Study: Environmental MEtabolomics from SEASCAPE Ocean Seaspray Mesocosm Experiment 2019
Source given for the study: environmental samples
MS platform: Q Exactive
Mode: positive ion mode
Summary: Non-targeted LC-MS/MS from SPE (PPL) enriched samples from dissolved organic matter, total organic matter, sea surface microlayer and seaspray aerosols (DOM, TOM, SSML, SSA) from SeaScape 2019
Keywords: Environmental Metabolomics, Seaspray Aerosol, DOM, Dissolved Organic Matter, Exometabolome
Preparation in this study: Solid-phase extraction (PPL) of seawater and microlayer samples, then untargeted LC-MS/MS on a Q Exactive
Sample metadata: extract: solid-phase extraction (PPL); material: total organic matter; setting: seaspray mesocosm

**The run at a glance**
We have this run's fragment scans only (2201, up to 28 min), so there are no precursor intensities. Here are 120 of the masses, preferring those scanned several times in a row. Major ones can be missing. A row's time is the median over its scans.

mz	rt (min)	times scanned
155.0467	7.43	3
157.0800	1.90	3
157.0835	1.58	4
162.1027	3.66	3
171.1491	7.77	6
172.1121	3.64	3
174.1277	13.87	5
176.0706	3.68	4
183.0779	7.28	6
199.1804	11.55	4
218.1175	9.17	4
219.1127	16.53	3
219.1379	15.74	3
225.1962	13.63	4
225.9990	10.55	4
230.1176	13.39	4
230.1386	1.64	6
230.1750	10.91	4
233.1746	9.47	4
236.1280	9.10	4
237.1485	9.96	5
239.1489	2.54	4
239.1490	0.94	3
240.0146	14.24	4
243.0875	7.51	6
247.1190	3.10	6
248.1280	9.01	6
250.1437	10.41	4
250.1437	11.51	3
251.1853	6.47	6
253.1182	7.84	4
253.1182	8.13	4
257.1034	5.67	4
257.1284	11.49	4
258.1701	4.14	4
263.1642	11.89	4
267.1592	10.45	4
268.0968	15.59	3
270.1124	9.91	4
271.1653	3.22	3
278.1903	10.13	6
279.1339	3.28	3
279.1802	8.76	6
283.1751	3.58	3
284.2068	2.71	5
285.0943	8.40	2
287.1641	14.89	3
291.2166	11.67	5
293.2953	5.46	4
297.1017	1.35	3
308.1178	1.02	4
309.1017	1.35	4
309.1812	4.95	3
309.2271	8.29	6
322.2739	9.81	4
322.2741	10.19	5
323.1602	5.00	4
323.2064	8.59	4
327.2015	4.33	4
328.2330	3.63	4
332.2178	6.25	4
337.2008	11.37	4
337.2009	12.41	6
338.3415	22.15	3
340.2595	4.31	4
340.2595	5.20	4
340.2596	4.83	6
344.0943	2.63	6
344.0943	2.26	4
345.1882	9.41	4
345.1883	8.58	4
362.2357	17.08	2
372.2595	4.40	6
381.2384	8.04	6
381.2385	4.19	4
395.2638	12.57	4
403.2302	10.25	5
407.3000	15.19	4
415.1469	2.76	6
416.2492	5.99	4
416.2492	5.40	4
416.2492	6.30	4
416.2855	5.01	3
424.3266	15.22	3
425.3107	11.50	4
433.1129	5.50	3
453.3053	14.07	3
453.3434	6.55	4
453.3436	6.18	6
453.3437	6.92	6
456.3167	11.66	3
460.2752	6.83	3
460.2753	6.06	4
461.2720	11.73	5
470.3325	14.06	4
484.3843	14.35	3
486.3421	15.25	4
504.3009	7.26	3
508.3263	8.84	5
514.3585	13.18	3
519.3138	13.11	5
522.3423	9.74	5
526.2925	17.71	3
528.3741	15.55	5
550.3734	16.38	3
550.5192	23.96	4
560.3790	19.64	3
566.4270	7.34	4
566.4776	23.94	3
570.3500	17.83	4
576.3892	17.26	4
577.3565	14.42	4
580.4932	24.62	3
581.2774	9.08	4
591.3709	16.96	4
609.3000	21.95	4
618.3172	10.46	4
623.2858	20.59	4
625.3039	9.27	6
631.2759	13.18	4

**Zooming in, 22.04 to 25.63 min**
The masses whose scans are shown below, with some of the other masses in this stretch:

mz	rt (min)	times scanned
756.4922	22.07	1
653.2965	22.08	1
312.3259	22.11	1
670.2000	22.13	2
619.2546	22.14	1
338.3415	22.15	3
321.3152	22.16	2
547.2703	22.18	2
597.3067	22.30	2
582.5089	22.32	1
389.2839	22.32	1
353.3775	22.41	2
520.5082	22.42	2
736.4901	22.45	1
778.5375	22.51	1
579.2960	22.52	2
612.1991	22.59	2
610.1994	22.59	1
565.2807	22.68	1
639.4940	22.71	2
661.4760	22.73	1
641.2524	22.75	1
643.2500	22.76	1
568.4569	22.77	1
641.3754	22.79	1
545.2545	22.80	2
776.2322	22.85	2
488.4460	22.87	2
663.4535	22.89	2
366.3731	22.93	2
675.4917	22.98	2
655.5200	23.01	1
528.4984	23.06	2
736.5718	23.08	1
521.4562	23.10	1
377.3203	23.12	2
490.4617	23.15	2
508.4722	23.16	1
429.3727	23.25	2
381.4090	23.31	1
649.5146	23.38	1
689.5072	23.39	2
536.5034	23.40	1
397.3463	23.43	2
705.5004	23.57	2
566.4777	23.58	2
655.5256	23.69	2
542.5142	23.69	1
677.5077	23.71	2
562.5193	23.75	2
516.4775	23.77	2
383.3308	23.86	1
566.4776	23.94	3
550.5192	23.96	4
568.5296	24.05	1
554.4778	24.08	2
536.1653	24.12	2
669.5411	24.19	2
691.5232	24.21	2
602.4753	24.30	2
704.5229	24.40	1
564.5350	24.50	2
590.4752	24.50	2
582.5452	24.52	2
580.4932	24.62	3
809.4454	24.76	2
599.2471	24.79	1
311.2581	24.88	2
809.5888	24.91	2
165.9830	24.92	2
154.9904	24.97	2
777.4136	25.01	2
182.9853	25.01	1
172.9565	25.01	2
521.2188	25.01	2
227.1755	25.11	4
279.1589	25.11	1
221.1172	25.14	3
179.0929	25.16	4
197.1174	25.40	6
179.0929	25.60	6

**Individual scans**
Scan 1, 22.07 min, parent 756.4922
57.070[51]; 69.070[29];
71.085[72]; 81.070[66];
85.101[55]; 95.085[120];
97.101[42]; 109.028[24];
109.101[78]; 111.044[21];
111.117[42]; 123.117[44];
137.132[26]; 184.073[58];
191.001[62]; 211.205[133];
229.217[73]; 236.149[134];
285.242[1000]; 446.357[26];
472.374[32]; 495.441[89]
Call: Probably SQDG 28:0, C37H70O12S, as [M+NH4]+. Estimated probability 0.87.
Assigned peaks:
  57.070: C4H9+
  71.085: C5H11+
  81.070: C6H9+
  85.101: C6H13+
  95.085: C7H11+
  97.101: C7H13+
  109.101: C8H13+
  111.117: C8H15+
  123.117: C9H15+
  191.001: C6H7O5S+
  211.205: C14H27O+
  229.217: C14H29O2+
  236.149: C10H22NO5+
  285.242: C17H33O3+
  495.441: C31H59O4+

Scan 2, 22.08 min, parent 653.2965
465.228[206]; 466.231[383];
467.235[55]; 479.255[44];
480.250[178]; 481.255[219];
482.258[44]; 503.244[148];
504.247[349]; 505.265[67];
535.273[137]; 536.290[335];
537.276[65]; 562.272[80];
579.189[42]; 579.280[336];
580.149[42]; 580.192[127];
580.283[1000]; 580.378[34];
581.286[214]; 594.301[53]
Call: Best ion formula, uncertain: C37H41N4O7+. A better scan would help confirm this.

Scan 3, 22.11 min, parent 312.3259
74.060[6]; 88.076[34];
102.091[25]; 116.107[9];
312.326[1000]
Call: C20H42NO+; most likely C20H41NO as [M+H]+. No structure assigned. Estimated probability 0.99. Likely class: Fatty Acyls.
Possible structures for C20H41NO [M+H]+ (probability):
  Icosanamide, CCCCCCCCCCCCCCCCCCCC(N)=O: 0.50
  3,7,11,15-tetramethylhexadecanamide, CC(C)CCCC(C)CCCC(C)CCCC(C)CC(N)=O: 0.04
  none of these: 0.46
Assigned peaks:
  74.060: C3H8NO+
  88.076: C4H10NO+
  102.091: C5H12NO+
  116.107: C6H14NO+
  312.326: precursor

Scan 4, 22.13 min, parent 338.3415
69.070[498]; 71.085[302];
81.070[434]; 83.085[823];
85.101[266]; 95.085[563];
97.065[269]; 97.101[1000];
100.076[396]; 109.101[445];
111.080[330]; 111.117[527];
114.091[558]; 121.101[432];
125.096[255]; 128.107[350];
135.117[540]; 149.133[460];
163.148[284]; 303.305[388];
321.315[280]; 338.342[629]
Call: C22H44NO+; most likely C22H43NO as [M+H]+. No structure assigned. Estimated probability 0.96. Likely class: Fatty Acyls.
Assigned peaks:
  69.070: C5H9+
  71.085: C5H11+
  81.070: C6H9+
  83.085: C6H11+
  85.101: C6H13+
  95.085: C7H11+
  97.065: C6H9O+
  97.101: C7H13+
  100.076: C5H10NO+
  109.101: C8H13+
  111.080: C7H11O+
  111.117: C8H15+
  114.091: C6H12NO+
  121.101: C9H13+
  125.096: C8H13O+
  128.107: C7H14NO+
  135.117: C10H15+
  149.133: C11H17+
  163.148: C12H19+
  303.305: C22H39+ loss of H2O + NH3
  321.315: C22H41O+ loss of NH3
  338.342: precursor

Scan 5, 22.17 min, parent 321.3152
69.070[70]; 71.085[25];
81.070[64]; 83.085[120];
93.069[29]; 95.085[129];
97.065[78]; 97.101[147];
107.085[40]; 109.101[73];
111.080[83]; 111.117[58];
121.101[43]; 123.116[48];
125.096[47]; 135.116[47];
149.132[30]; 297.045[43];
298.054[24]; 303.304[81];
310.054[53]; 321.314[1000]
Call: Comes out with scan 4, and the two masses fit one molecule, C22H43NO, as [M+H]+ there and [M+H-NH3]+ here. The ion is then C22H41O+.
Assigned peaks:
  69.070: C5H9+
  71.085: C5H11+
  81.070: C6H9+
  83.085: C6H11+
  93.069: C7H9+
  95.085: C7H11+
  97.065: C6H9O+
  97.101: C7H13+
  107.085: C8H11+
  109.101: C8H13+
  111.080: C7H11O+
  111.117: C8H15+
  121.101: C9H13+
  123.116: C9H15+
  125.096: C8H13O+
  135.116: C10H15+
  149.132: C11H17+
  303.304: C22H39+ loss of H2O
  321.314: precursor

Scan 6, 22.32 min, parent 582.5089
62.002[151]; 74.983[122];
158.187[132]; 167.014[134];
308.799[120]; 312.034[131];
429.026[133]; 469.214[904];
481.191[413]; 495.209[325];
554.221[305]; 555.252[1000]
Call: Ion formula C35H68NO5+; adduct and structure open. A better scan would help confirm this. Some main peaks are unassigned, so the spectrum may be mixed.

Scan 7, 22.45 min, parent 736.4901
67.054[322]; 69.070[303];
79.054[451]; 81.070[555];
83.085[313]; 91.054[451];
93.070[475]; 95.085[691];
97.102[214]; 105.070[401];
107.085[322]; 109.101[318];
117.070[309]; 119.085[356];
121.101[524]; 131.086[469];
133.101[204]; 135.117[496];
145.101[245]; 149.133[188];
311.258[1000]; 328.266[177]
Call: Ion formula C41H71NO8P+; adduct and structure open. Estimated probability 0.99. Likely class: Glycerophospholipids.
Assigned peaks:
  67.054: C5H7+
  69.070: C5H9+
  79.054: C6H7+
  81.070: C6H9+
  83.085: C6H11+
  91.054: C7H7+
  93.070: C7H9+
  95.085: C7H11+
  97.102: C7H13+
  105.070: C8H9+
  107.085: C8H11+
  109.101: C8H13+
  117.070: C9H9+
  119.085: C9H11+
  121.101: C9H13+
  131.086: C10H11+
  133.101: C10H13+
  135.117: C10H15+
  145.101: C11H13+
  149.133: C11H17+
  311.258: C19H35O3+

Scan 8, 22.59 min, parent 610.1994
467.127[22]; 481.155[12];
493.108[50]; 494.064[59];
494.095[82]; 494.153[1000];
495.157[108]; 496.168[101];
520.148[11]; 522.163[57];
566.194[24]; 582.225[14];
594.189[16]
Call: No confident match or formula.

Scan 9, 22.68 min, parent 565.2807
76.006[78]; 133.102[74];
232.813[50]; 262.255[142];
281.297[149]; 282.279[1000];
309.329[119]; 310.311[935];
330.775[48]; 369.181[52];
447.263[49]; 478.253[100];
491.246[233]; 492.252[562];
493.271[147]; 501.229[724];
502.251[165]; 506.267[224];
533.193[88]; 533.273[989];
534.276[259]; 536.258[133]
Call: Best ion formula, uncertain: C34H37N4O4+. A better scan would help confirm this.

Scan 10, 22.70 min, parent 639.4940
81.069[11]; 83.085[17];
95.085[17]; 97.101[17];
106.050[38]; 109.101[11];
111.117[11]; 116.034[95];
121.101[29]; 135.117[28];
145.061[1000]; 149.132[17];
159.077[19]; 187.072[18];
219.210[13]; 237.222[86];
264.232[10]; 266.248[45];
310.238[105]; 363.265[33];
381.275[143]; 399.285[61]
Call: C36H67N2O7+; most likely C36H66N2O7 as [M+H]+. No structure assigned. Estimated probability 0.99. Likely class: Carboxylic acids and derivatives.
Possible structures for C36H66N2O7 [M+H]+ (probability):
  CC(C)CCCCCCCC=CCCC(=O)OC(CCCCCCCCCCC(C)C)CC(=O)NCC(=O)NC(CO)C(=O)O: 0.50
  CCCCCC=CCCCCCCCC(=O)OC(CCCCCCCC)CCCCCCC(=O)NCC(=O)NC(CO)C(=O)O: 0.14
  none of these: 0.36
Assigned peaks:
  116.034: C4H6NO3+
  145.061: C5H9N2O3+
  237.222: C16H29O+
  266.248: C17H32NO+
  310.238: C18H32NO3+
  381.275: C21H37N2O4+
  399.285: C21H39N2O5+

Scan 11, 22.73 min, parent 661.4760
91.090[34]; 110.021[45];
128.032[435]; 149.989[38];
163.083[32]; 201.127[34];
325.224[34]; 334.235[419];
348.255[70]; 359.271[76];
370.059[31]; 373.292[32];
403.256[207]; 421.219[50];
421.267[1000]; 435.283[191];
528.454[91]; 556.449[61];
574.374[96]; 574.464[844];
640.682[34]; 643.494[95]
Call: Comes out with scan 10, and the two masses fit one molecule, C36H66N2O7, as [M+H]+ there and [M+Na]+ here. Tentatively CC(C)CCCCCCCC=CCCC(=O)OC(CCCCCCCCCCC(C)C)CC(=O)NCC(=O)NC(CO)C(=O)O or a related isomer (C36H66N2O7, [M+Na]+). Estimated probability 0.52. Likely class: Carboxylic acids and derivatives.
Assigned peaks:
  110.021: C3H5NNaO2+
  128.032: C3H7NNaO3+
  334.235: C18H33NNaO3+
  403.256: C21H36N2NaO4+
  421.219: C21H34NaO7+
  421.267: C21H38N2NaO5+
  435.283: C22H40N2NaO5+

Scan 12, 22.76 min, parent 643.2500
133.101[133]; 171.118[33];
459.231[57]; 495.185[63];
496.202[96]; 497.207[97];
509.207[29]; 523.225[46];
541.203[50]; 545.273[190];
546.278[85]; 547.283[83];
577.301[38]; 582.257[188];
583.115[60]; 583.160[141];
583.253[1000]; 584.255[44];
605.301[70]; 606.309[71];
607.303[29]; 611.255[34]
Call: Losses from the precursor: H3PO4 to 545.273. Low-mass fragments fit 133.101 C10H13+.

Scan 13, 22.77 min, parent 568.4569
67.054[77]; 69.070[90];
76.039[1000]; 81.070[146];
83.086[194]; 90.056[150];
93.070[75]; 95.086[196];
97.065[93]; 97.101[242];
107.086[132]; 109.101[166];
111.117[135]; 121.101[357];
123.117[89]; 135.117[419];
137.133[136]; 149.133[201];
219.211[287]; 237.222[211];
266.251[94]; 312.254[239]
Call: C33H62NO6+; most likely C33H61NO6 as [M+H]+. No structure assigned. Estimated probability 0.97. Likely class: Carboxylic acids and derivatives.
Assigned peaks:
  67.054: C5H7+
  69.070: C5H9+
  76.039: C2H6NO2+
  81.070: C6H9+
  83.086: C6H11+
  90.056: C3H8NO2+
  93.070: C7H9+
  95.086: C7H11+
  97.065: C6H9O+
  97.101: C7H13+
  107.086: C8H11+
  109.101: C8H13+
  111.117: C8H15+
  121.101: C9H13+
  123.117: C9H15+
  135.117: C10H15+
  137.133: C10H17+
  149.133: C11H17+
  219.211: C16H27+
  312.254: C18H34NO3+

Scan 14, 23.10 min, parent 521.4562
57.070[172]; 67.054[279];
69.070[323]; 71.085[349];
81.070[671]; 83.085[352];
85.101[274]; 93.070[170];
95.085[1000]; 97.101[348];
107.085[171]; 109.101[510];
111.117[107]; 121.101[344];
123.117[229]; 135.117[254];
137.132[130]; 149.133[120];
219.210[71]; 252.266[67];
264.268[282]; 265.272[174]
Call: Ion formula C33H61O4+; adduct and structure open. Estimated probability 1.00. Likely class: Glycerolipids.
Assigned peaks:
  57.070: C4H9+
  67.054: C5H7+
  69.070: C5H9+
  71.085: C5H11+
  81.070: C6H9+
  83.085: C6H11+
  85.101: C6H13+
  93.070: C7H9+
  95.085: C7H11+
  97.101: C7H13+
  107.085: C8H11+
  109.101: C8H13+
  111.117: C8H15+
  121.101: C9H13+
  123.117: C9H15+
  135.117: C10H15+
  137.132: C10H17+
  149.133: C11H17+

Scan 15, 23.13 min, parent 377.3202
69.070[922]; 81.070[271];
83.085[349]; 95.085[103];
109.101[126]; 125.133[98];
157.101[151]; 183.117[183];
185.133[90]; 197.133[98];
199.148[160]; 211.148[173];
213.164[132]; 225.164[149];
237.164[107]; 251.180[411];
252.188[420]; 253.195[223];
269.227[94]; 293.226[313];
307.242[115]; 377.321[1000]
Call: Ion formula C28H41+; adduct and structure open. Estimated probability 1.00. Likely class: Steroids and steroid derivatives.
Assigned peaks:
  69.070: C5H9+
  81.070: C6H9+
  83.085: C6H11+
  95.085: C7H11+
  109.101: C8H13+
  125.133: C9H17+
  157.101: C12H13+
  183.117: C14H15+
  185.133: C14H17+
  197.133: C15H17+
  199.148: C15H19+
  211.148: C16H19+
  213.164: C16H21+
  225.164: C17H21+
  237.164: C18H21+
  251.180: C19H23+
  252.188: C19H24+•
  253.195: C19H25+
  269.227: C20H29+
  293.226: C22H29+ loss of C6H12
  307.242: C23H31+ loss of C5H10
  377.321: precursor

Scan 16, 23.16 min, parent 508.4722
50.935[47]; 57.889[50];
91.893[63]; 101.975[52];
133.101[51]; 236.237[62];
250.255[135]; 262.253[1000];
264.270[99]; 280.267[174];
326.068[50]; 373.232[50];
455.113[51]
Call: C32H62NO3+; most likely C32H61NO3 as [M+H]+. No structure assigned. A better scan would help confirm this. Estimated probability 0.93.
Assigned peaks:
  133.101: C10H13+
  236.237: C16H30N+
  262.253: C18H32N+

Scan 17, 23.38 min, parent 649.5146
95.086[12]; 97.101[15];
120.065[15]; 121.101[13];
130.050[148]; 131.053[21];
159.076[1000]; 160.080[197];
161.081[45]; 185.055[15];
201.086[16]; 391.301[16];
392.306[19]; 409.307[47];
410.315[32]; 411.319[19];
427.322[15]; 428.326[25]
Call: Best ion formula, uncertain: C38H69N2O6+. Another ion of the same compound would help confirm this. Estimated probability 0.81.
Assigned peaks:
  130.050: C5H8NO3+
  159.076: C6H11N2O3+
  409.307: C23H41N2O4+

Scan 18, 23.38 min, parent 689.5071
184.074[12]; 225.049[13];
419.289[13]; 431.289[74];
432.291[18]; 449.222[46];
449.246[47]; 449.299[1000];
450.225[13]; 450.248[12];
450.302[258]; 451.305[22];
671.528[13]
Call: C38H70N2NaO7+; most likely C38H70N2O7 as [M+Na]+. No structure assigned. Estimated probability 0.96. Likely class: Carboxylic acids and derivatives.
Assigned peaks:
  431.289: C23H40N2NaO4+
  449.299: C23H42N2NaO5+

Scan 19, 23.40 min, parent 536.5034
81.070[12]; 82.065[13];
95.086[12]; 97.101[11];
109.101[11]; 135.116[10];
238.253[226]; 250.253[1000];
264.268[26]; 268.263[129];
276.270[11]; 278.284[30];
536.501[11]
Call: C34H66NO3+; most likely C34H67NO4 as [M+H-H2O]+. No structure assigned. Estimated probability 0.96. Likely class: Sphingolipids.
Assigned peaks:
  238.253: C16H32N+
  250.253: C17H32N+
  268.263: C17H34NO+
  536.501: precursor

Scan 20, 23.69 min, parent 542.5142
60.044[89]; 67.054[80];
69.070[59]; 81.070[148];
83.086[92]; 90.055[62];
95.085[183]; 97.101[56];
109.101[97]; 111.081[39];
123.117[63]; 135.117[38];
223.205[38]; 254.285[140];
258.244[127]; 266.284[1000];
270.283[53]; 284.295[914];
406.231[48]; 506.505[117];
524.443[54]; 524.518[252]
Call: Tentatively the lipid Cer 33:0;O3 (C33H67NO4, [M+H]+). Estimated probability 0.59.
Assigned peaks:
  60.044: C2H6NO+
  67.054: C5H7+
  69.070: C5H9+
  81.070: C6H9+
  83.086: C6H11+
  90.055: C3H8NO2+
  95.085: C7H11+
  97.101: C7H13+
  109.101: C8H13+
  123.117: C9H15+
  254.285: C17H36N+
  266.284: C18H36N+
  284.295: C18H38NO+

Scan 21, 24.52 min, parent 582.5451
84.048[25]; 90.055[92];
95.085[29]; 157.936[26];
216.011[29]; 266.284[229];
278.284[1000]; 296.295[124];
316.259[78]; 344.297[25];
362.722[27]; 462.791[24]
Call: Ion formula C36H72NO4+; adduct and structure open. Estimated probability 1.00. Likely class: Sphingolipids.
Assigned peaks:
  90.055: C3H8NO2+
  266.284: C18H36N+
  278.284: C19H36N+
  296.295: C19H38NO+

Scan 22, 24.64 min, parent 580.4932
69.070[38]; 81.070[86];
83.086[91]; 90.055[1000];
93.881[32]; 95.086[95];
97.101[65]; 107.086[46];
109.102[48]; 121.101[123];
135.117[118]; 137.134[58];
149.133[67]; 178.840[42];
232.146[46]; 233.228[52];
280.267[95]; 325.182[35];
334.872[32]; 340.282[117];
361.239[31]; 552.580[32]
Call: C35H66NO5+; most likely C35H65NO5 as [M+H]+. No structure assigned. Estimated probability 0.96. Likely class: Carboxylic acids and derivatives.
Possible structures for C35H65NO5 [M+H]+ (probability):
  COC(=O)CNC(=O)CC(CCCCCCCCCCCC(C)C)OC(=O)CCC=CCCCCCCCC(C)C: 0.46
  none of these: 0.54
Assigned peaks:
  81.070: C6H9+
  83.086: C6H11+
  90.055: C3H8NO2+
  95.086: C7H11+
  97.101: C7H13+
  107.086: C8H11+
  109.102: C8H13+
  121.101: C9H13+
  135.117: C10H15+
  149.133: C11H17+

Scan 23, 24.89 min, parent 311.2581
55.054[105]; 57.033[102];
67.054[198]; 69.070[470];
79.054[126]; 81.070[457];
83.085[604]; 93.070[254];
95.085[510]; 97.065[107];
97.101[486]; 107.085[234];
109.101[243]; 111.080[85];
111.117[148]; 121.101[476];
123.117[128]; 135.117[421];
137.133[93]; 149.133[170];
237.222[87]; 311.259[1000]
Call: Ion formula C19H35O3+; adduct and structure open. Estimated probability 1.00. Likely class: Glycerolipids.
Assigned peaks:
  55.054: C4H7+
  57.033: C3H5O+
  67.054: C5H7+
  69.070: C5H9+
  79.054: C6H7+
  81.070: C6H9+
  83.085: C6H11+
  93.070: C7H9+
  95.085: C7H11+
  97.065: C6H9O+
  97.101: C7H13+
  107.085: C8H11+
  109.101: C8H13+
  111.080: C7H11O+
  111.117: C8H15+
  121.101: C9H13+
  123.117: C9H15+
  135.117: C10H15+
  137.133: C10H17+
  149.133: C11H17+
  237.222: C16H29O+ loss of C3H6O2
  311.259: precursor

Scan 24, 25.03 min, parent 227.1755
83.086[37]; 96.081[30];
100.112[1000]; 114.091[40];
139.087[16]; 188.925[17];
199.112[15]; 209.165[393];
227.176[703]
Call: Ion formula C12H23N2O2+; adduct and structure open. Estimated probability 1.00.
Assigned peaks:
  100.112: C6H14N+
  114.091: C6H12NO+
  209.165: C12H21N2O+ loss of H2O
  227.176: precursor

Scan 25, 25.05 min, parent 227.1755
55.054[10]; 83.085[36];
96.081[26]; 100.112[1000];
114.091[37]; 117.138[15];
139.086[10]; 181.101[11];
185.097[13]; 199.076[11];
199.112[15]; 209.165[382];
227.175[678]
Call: Ion formula C12H23N2O2+; adduct and structure open. Estimated probability 1.00.
Assigned peaks:
  100.112: C6H14N+
  209.165: C12H21N2O+ loss of H2O
  227.175: precursor

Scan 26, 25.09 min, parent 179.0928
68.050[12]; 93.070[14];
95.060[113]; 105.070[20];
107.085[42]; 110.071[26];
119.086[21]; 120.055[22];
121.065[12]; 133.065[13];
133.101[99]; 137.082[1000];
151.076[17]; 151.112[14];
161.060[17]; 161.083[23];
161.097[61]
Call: Ion formula C8H11N4O+; adduct and structure open. Estimated probability 1.00.
Assigned peaks:
  95.060: C5H7N2+ loss of C3H4N2O
  137.082: C6H9N4+ loss of C2H2O

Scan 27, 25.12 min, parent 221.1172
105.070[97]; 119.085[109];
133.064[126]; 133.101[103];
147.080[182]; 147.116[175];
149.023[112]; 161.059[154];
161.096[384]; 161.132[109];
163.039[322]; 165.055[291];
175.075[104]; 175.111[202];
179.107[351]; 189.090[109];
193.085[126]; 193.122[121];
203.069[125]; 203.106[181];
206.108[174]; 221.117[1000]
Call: Ion formula C13H17O3+; adduct and structure open. Estimated probability 1.00.
Assigned peaks:
  105.070: C8H9+
  119.085: C9H11+
  133.064: C9H9O+ loss of C4H8O2
  133.101: C10H13+ loss of C3H4O3
  147.080: C10H11O+ loss of C3H6O2
  147.116: C11H15+ loss of C2H2O3
  149.023: C8H5O3+ loss of C5H12
  161.059: C10H9O2+ loss of C3H8O
  161.096: C11H13O+ loss of C2H4O2
  163.039: C9H7O3+ loss of C4H10
  165.055: C9H9O3+ loss of C4H8
  175.075: C11H11O2+ loss of C2H6O
  175.111: C12H15O+ loss of CH2O2
  179.107: C11H15O2+ loss of C2H2O
  189.090: C12H13O2+ loss of CH4O
  193.122: C12H17O2+ loss of CO
  203.106: C13H15O2+ loss of H2O
  221.117: precursor

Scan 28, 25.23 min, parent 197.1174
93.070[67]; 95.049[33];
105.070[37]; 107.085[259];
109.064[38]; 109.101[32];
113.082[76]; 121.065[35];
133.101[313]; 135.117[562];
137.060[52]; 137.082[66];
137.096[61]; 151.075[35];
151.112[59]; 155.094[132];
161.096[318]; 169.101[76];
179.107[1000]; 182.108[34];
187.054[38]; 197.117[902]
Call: [M+H]+, C11H16O3, CC1(C)CC(O)CC2(C)OC(=O)C=C12, Loliolide [level 2]. Belongs to Benzofurans.
Assigned peaks:
  93.070: C7H9+
  95.049: C6H7O+
  105.070: C8H9+ loss of C3H8O3
  107.085: C8H11+ loss of C3H6O3
  109.064: C7H9O+ loss of C4H8O2
  109.101: C8H13+ loss of C3H4O3
  121.065: C8H9O+ loss of C3H8O2
  133.101: C10H13+ loss of CH2O2 + H2O
  135.117: C10H15+ loss of CH2O3
  137.060: C8H9O2+ loss of C3H8O
  137.096: C9H13O+ loss of C2H4O2
  151.075: C9H11O2+ loss of C2H6O
  151.112: C10H15O+ loss of CH2O2
  161.096: C11H13O+ loss of 2 H2O
  179.107: C11H15O2+ loss of H2O
  197.117: precursor

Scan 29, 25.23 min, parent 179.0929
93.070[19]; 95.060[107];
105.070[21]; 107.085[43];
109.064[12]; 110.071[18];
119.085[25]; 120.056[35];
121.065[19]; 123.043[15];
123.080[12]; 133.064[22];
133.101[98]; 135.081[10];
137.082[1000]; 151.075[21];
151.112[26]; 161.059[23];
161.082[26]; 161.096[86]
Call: Best ion formula, uncertain: C8H11N4O+. Estimated probability 0.82.
Assigned peaks:
  95.060: C5H7N2+ loss of C3H4N2O
  137.082: C6H9N4+ loss of C2H2O

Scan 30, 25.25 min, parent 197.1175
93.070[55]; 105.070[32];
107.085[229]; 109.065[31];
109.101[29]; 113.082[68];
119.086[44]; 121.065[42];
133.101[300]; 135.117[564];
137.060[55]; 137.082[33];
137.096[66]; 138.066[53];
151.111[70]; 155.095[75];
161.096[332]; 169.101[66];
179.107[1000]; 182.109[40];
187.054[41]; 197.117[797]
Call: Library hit: Loliolide; C11H16O3; [M+H]+; CC1(C)CC(O)CC2(C)OC(=O)C=C12. Class: Benzofurans.
Assigned peaks:
  93.070: C7H9+
  105.070: C8H9+ loss of C3H8O3
  107.085: C8H11+ loss of C3H6O3
  109.065: C7H9O+ loss of C4H8O2
  109.101: C8H13+ loss of C3H4O3
  119.086: C9H11+ loss of C2H6O3
  121.065: C8H9O+ loss of C3H8O2
  133.101: C10H13+ loss of CH2O2 + H2O
  135.117: C10H15+ loss of CH2O3
  137.060: C8H9O2+ loss of C3H8O
  137.096: C9H13O+ loss of C2H4O2
  151.111: C10H15O+ loss of CH2O2
  161.096: C11H13O+ loss of 2 H2O
  179.107: C11H15O2+ loss of H2O
  197.117: precursor

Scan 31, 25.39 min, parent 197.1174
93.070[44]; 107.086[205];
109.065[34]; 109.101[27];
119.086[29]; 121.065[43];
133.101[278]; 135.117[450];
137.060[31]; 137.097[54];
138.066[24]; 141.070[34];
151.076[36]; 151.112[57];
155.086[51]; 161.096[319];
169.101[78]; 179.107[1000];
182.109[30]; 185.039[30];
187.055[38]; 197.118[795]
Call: [M+H]+, C11H16O3, CC1(C)CC(O)CC2(C)OC(=O)C=C12, Loliolide [level 2]. Compound class: Organoheterocyclic compounds > Benzofurans.
Assigned peaks:
  93.070: C7H9+
  107.086: C8H11+ loss of C3H6O3
  109.065: C7H9O+ loss of C4H8O2
  109.101: C8H13+ loss of C3H4O3
  119.086: C9H11+ loss of C2H6O3
  121.065: C8H9O+ loss of C3H8O2
  133.101: C10H13+ loss of CH2O2 + H2O
  135.117: C10H15+ loss of CH2O3
  137.060: C8H9O2+ loss of C3H8O
  137.097: C9H13O+ loss of C2H4O2
  151.076: C9H11O2+ loss of C2H6O
  151.112: C10H15O+ loss of CH2O2
  161.096: C11H13O+ loss of 2 H2O
  179.107: C11H15O2+ loss of H2O
  197.118: precursor

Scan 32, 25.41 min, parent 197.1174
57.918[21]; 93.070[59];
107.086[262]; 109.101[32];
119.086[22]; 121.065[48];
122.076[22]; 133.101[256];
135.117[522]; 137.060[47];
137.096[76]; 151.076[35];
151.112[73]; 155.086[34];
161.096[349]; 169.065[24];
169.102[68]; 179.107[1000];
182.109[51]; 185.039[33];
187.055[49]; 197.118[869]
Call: [M+H]+ of Loliolide (C11H16O3); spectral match. CC1(C)CC(O)CC2(C)OC(=O)C=C12. Belongs to Organoheterocyclic compounds / Benzofurans.
Assigned peaks:
  93.070: C7H9+
  107.086: C8H11+ loss of C3H6O3
  109.101: C8H13+ loss of C3H4O3
  119.086: C9H11+ loss of C2H6O3
  121.065: C8H9O+ loss of C3H8O2
  133.101: C10H13+ loss of CH2O2 + H2O
  135.117: C10H15+ loss of CH2O3
  137.060: C8H9O2+ loss of C3H8O
  137.096: C9H13O+ loss of C2H4O2
  151.076: C9H11O2+ loss of C2H6O
  151.112: C10H15O+ loss of CH2O2
  161.096: C11H13O+ loss of 2 H2O
  179.107: C11H15O2+ loss of H2O
  197.118: precursor

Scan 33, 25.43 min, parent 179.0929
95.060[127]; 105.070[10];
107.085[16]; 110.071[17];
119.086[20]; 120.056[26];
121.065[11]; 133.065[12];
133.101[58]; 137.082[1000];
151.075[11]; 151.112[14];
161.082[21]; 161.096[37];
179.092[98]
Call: Ion formula C8H11N4O+; adduct and structure open. Estimated probability 1.00.
Assigned peaks:
  95.060: C5H7N2+ loss of C3H4N2O
  137.082: C6H9N4+ loss of C2H2O
  179.092: precursor

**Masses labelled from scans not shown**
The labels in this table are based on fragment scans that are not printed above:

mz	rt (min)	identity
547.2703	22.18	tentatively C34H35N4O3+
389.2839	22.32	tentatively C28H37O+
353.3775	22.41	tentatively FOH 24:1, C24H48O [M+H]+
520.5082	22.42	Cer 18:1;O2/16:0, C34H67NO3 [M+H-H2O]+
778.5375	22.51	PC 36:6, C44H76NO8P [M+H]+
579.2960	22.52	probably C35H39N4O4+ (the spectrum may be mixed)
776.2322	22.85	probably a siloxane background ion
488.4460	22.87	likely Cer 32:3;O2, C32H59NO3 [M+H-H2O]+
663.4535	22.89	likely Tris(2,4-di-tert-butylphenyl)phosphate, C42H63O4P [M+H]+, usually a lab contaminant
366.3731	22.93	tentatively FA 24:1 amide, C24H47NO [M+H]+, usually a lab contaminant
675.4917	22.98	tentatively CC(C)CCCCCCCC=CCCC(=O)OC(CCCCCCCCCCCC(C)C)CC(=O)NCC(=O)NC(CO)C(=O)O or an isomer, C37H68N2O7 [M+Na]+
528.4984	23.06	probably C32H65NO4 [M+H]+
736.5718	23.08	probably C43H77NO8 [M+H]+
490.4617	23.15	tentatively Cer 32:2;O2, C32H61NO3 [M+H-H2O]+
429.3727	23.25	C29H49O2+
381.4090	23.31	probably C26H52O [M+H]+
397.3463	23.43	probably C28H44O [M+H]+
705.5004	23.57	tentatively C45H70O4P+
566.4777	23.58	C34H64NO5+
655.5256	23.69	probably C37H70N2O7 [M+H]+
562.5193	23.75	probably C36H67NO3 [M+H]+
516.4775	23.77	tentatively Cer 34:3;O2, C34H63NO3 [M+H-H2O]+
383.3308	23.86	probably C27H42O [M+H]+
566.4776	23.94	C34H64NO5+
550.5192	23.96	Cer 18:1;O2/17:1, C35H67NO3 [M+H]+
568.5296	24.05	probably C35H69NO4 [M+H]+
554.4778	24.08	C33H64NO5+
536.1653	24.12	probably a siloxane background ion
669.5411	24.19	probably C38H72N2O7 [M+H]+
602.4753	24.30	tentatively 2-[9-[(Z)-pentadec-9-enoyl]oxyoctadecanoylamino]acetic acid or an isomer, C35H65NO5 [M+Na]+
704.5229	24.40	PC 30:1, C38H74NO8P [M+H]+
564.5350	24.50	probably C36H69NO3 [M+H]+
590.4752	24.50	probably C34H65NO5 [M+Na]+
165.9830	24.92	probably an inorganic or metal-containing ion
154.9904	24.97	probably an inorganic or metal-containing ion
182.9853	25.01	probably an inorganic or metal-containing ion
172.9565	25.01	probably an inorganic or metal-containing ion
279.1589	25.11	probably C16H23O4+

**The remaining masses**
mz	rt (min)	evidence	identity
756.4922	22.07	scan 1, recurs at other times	likely SQDG 28:0, C37H70O12S [M+NH4]+ (perhaps background, or a peak's tail)
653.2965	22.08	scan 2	tentatively C37H41N4O7+
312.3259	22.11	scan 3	probably C20H41NO [M+H]+
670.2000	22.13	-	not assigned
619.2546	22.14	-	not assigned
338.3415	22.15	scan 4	probably C22H43NO [M+H]+
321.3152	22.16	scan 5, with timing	probably [M+H-NH3]+ of the molecule that gives 338.3415 (C22H43NO)
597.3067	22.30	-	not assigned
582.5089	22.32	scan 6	probably C35H68NO5+ (the spectrum may be mixed)
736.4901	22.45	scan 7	C41H71NO8P+
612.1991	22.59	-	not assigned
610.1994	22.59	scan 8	not assigned
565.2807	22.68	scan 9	tentatively C34H37N4O4+
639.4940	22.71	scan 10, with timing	probably [M+H]+ of the molecule that gives 661.4760 (C36H66N2O7)
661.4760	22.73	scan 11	tentatively CC(C)CCCCCCCC=CCCC(=O)OC(CCCCCCCCCCC(C)C)CC(=O)NCC(=O)NC(CO)C(=O)O or an isomer, C36H66N2O7 [M+Na]+
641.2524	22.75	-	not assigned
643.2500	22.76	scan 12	not assigned
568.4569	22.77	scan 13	probably C33H61NO6 [M+H]+
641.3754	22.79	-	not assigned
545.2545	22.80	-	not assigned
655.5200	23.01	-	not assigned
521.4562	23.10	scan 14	C33H61O4+
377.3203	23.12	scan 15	C28H41+
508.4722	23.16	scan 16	probably C32H61NO3 [M+H]+
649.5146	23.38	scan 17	tentatively C38H69N2O6+
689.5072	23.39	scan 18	probably C38H70N2O7 [M+Na]+
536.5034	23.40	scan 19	probably C34H67NO4 [M+H-H2O]+
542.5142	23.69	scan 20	tentatively Cer 33:0;O3, C33H67NO4 [M+H]+
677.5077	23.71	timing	probably [M+Na]+ of the molecule that gives 655.5256 (C37H70N2O7)
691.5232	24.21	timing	probably [M+Na]+ of the molecule that gives 669.5411 (C38H72N2O7)
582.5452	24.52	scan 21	C36H72NO4+
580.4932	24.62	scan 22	probably C35H65NO5 [M+H]+
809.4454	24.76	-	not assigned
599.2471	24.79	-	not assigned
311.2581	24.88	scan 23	C19H35O3+
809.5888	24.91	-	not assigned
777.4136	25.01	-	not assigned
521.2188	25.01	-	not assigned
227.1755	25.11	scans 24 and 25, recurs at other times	C12H23N2O2+ (perhaps background, or a peak's tail)
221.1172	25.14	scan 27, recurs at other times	C13H17O3+ (perhaps background, or a peak's tail)
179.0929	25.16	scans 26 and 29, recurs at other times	C8H11N4O+ (perhaps background, or a peak's tail)
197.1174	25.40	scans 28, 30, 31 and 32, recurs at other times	putatively Loliolide, C11H16O3 [M+H]+ (perhaps background, or a peak's tail)
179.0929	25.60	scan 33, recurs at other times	C8H11N4O+ (perhaps background, or a peak's tail)

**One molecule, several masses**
- At 22.15 min, 2 masses probably come from one molecule, C22H43NO: 338.3415 [M+H]+ and 321.3152 [M+H-NH3]+.
- At 22.73 min, 2 masses probably come from one molecule, tentatively CC(C)CCCCCCCC=CCCC(=O)OC(CCCCCCCCCCC(C)C)CC(=O)NCC(=O)NC(CO)C(=O)O or an isomer (C36H66N2O7): 661.4760 [M+Na]+ and 639.4940 [M+H]+.
- At 23.69 min, 2 masses probably come from one molecule, C37H70N2O7: 655.5256 [M+H]+ and 677.5077 [M+Na]+.
- At 24.19 min, 2 masses probably come from one molecule, C38H72N2O7: 669.5411 [M+H]+ and 691.5232 [M+Na]+.